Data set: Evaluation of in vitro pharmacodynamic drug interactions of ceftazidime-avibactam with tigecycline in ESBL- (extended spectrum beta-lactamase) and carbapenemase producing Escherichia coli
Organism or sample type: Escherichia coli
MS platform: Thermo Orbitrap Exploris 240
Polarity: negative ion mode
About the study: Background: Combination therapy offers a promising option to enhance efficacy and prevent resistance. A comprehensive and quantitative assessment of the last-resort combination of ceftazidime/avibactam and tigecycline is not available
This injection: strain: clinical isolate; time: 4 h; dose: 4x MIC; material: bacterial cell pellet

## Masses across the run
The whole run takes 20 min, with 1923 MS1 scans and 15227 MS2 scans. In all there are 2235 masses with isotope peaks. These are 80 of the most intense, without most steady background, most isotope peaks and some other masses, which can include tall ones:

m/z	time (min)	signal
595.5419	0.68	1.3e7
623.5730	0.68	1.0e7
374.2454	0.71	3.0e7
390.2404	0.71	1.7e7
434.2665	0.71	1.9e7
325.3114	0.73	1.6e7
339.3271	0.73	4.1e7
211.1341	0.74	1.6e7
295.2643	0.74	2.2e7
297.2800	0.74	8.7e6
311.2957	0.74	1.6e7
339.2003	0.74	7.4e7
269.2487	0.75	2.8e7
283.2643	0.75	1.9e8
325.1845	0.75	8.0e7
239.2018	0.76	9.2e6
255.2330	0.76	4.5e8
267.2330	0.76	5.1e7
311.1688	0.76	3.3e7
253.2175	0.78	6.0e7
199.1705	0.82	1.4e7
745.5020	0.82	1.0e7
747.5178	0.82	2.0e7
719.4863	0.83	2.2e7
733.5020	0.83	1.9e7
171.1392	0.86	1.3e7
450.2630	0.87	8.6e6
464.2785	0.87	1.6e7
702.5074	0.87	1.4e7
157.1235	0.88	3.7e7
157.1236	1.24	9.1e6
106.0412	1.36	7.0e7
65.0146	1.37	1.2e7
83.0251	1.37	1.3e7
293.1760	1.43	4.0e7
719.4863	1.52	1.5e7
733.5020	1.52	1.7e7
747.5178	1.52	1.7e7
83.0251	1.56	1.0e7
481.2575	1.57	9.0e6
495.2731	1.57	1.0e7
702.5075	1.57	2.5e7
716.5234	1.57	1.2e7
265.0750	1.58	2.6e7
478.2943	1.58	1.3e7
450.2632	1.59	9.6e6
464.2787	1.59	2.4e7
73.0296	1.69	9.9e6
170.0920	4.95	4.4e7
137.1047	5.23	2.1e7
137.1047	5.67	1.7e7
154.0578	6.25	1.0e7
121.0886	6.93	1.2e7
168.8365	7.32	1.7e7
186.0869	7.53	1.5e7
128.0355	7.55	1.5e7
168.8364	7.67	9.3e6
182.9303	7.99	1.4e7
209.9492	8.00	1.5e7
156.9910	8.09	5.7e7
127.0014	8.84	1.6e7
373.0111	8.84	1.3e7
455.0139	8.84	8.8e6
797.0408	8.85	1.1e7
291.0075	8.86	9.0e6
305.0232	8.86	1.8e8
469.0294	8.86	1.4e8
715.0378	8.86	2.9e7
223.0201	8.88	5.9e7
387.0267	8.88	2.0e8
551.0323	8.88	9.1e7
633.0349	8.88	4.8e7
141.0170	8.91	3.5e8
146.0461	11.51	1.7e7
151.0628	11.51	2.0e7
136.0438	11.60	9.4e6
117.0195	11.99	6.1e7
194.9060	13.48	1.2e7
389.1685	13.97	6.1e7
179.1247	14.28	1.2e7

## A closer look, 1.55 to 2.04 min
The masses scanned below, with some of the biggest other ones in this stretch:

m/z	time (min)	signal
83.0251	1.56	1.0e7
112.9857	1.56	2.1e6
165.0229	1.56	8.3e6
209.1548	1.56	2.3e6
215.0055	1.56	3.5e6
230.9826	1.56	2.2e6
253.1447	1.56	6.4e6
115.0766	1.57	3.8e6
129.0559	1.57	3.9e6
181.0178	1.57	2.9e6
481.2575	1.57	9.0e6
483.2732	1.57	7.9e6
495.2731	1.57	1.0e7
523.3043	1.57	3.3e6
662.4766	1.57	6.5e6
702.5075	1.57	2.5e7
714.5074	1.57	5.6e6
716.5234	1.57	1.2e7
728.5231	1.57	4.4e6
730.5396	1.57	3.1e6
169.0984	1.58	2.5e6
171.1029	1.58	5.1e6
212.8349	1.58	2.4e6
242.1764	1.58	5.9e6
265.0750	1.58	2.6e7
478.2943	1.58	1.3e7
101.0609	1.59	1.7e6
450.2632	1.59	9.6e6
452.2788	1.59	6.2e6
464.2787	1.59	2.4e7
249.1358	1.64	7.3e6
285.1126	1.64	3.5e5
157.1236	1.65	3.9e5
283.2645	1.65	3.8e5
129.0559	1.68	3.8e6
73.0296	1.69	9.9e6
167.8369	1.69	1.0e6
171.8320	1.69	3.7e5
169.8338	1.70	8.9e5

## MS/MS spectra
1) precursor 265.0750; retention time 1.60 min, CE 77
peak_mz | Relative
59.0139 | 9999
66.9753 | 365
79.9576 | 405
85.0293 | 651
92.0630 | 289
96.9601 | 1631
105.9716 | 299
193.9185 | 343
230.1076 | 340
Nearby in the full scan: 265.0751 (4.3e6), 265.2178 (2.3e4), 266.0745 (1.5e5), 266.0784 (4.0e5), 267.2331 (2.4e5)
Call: Ion C10H17O6S-, likely [M-H]- of C10H18O6S; structure open. A better scan would help confirm this.
Peak formulas, by exact mass: 96.9601 HO4S- | 85.0293 C4H5O2- | 59.0139 C2H3O2-

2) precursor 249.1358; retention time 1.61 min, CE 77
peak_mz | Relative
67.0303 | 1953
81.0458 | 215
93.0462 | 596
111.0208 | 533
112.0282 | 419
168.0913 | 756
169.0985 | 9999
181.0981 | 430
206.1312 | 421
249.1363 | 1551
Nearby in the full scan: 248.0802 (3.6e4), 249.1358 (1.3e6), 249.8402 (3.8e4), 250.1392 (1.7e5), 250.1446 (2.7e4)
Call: [M-H]- of C12H18N4O2; a weak lead is Cyclo(histidyl-leucyl), CC(C)CC1NC(=O)C(Cc2cnc[nH]2)NC1=O or something close to it. Likely class: Carboxylic acids and derivatives.
Peak formulas, by exact mass: 249.1363 precursor | 181.0981 C9H13N2O2- | 169.0985 C8H13N2O2- | 111.0208 C4H3N2O2- | 93.0462 C5H5N2- | 67.0303 C3H3N2-

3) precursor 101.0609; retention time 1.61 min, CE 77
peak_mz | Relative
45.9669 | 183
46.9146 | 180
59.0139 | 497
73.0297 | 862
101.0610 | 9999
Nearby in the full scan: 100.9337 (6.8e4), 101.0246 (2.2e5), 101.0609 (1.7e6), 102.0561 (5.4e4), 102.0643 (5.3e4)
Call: Ion C5H9O2-, likely [M-H]- of C5H10O2; structure open.
Structure candidates for C5H10O2 [M-H]-, most likely first: 0.37 2-methylcyclobutane-1,1-diol, CC1CCC1(O)O | 0.09 Ethyl propionate, CCOC(=O)CC | 0.54 not listed
Peak formulas, by exact mass: 101.0610 precursor | 73.0297 C3H5O2- | 59.0139 C2H3O2-

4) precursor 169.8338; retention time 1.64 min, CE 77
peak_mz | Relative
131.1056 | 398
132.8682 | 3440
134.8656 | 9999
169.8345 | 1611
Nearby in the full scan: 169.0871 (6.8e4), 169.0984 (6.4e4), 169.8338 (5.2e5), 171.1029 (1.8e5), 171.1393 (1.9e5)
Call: Likely inorganic or metal-containing ion. A better scan would help confirm this.

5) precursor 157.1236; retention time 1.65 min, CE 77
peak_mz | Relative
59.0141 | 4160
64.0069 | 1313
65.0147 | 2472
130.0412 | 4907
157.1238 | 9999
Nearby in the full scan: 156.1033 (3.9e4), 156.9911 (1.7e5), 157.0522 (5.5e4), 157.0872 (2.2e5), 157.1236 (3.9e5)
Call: Ion formula C9H17O2-; adduct and structure open. The spectrum may be mixed.

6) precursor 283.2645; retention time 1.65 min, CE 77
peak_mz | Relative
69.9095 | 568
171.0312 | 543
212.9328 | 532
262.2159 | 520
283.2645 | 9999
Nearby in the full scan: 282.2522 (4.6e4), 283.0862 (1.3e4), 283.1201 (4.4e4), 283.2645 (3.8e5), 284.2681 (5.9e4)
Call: Ion formula C18H35O2-; adduct and structure open.

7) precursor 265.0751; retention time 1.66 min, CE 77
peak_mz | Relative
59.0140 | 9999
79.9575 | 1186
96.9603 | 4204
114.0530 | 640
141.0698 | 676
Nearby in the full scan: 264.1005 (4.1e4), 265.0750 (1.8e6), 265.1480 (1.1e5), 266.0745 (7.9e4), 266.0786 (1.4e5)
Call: Ion C10H17O6S-, likely [M-H]- of C10H18O6S; structure open. A better scan would help confirm this.
Peak formulas, by exact mass: 96.9603 HO4S- | 59.0140 C2H3O2-

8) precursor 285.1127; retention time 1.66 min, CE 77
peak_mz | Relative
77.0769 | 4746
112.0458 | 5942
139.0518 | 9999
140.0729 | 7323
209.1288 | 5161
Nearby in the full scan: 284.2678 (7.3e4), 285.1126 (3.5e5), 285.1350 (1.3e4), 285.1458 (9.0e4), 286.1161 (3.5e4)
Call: Comes out with scan 2, and the two masses fit one molecule, C12H18N4O2, as [M-H]- there and [M+Cl]- here. That would make the ion C12H18ClN4O2-.

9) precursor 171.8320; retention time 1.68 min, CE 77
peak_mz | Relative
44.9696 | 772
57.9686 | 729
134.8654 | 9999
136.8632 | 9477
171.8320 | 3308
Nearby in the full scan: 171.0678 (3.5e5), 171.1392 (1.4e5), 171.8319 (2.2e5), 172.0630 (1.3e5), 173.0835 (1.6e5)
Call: Likely inorganic or metal-containing ion. A better scan would help confirm this. The spectrum may be mixed.

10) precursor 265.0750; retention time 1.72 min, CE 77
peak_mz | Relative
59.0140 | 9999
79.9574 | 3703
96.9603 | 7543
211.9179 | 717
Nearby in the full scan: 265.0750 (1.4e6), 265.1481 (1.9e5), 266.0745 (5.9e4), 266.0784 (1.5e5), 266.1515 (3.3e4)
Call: Ion formula probably C10H17O6S-. A better scan would help confirm this.
Peak formulas, by exact mass: 96.9603 HO4S- | 59.0140 C2H3O2-

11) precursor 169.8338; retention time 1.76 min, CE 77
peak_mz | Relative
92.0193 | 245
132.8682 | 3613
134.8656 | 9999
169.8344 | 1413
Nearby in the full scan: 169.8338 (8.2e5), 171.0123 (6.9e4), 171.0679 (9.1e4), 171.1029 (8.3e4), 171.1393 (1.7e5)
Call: Likely inorganic or metal-containing ion. A better scan would help confirm this.

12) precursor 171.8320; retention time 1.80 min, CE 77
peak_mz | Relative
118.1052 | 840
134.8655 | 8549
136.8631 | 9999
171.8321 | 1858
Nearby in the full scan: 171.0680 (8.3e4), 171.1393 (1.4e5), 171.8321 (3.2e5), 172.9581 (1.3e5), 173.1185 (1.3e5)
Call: Likely inorganic or metal-containing ion. A better scan would help confirm this.

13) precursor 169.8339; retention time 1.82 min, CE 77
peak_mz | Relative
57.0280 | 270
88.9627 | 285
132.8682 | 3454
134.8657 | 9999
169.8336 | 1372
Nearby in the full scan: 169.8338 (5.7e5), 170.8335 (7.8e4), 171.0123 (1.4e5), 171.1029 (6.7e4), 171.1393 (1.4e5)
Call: Likely inorganic or metal-containing ion.

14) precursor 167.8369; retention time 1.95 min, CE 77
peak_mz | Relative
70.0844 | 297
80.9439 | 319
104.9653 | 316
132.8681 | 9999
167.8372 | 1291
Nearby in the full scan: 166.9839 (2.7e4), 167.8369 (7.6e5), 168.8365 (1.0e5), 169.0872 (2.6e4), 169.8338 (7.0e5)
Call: Likely inorganic or metal-containing ion.

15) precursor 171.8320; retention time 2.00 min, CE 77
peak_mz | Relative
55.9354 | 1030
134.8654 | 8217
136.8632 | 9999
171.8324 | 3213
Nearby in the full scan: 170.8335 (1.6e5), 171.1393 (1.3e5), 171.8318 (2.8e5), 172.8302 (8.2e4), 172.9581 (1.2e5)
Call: Likely inorganic or metal-containing ion. A better scan would help confirm this.

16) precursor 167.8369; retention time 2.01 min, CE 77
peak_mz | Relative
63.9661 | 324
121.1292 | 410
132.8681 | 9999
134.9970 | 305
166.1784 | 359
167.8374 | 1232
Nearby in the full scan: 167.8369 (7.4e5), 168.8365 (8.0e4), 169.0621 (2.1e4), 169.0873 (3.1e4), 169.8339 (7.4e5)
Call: Likely inorganic or metal-containing ion.

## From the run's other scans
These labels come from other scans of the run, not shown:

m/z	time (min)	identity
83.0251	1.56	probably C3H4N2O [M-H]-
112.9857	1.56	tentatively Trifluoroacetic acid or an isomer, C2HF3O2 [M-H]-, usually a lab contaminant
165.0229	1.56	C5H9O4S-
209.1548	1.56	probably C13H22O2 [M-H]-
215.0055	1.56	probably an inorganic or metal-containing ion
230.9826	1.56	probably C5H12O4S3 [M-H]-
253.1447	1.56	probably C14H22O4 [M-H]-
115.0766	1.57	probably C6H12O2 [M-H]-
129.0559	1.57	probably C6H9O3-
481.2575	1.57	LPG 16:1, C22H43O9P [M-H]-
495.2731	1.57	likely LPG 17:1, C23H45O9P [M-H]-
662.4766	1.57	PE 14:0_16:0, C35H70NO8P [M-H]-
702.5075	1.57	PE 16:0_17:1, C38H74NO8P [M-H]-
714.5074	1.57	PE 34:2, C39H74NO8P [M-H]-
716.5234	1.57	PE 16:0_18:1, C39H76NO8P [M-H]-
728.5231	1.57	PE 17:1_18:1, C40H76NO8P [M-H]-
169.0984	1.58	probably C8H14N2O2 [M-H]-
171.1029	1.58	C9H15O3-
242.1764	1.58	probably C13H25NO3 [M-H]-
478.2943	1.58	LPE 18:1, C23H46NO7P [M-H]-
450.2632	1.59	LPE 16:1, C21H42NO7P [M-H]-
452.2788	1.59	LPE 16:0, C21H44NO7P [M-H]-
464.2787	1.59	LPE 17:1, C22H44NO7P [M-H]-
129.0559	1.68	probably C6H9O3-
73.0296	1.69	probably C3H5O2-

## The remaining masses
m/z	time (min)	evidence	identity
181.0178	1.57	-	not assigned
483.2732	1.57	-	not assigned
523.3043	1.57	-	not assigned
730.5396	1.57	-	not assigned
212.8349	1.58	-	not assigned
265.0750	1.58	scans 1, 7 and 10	probably C10H18O6S [M-H]-
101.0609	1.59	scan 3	probably C5H10O2 [M-H]-
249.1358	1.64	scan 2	tentatively Cyclo(histidyl-leucyl) or an isomer, C12H18N4O2 [M-H]-
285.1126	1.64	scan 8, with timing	probably [M+Cl]- of the molecule that gives 249.1358 (tentatively Cyclo(histidyl-leucyl) or an isomer)
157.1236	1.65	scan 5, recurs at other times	probably C9H17O2- (the spectrum may be mixed) (perhaps background, or a peak's tail)
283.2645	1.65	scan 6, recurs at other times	probably C18H35O2- (perhaps background, or a peak's tail)
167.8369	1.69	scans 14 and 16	probably an inorganic or metal-containing ion
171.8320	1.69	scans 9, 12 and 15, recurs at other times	probably an inorganic or metal-containing ion (perhaps background, or a peak's tail)
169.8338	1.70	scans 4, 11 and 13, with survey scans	probably an isotope peak of 167.8369

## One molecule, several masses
- At 1.64 min, 2 masses probably come from one molecule, tentatively Cyclo(histidyl-leucyl) or an isomer (C12H18N4O2): 249.1358 [M-H]- and 285.1126 [M+Cl]-.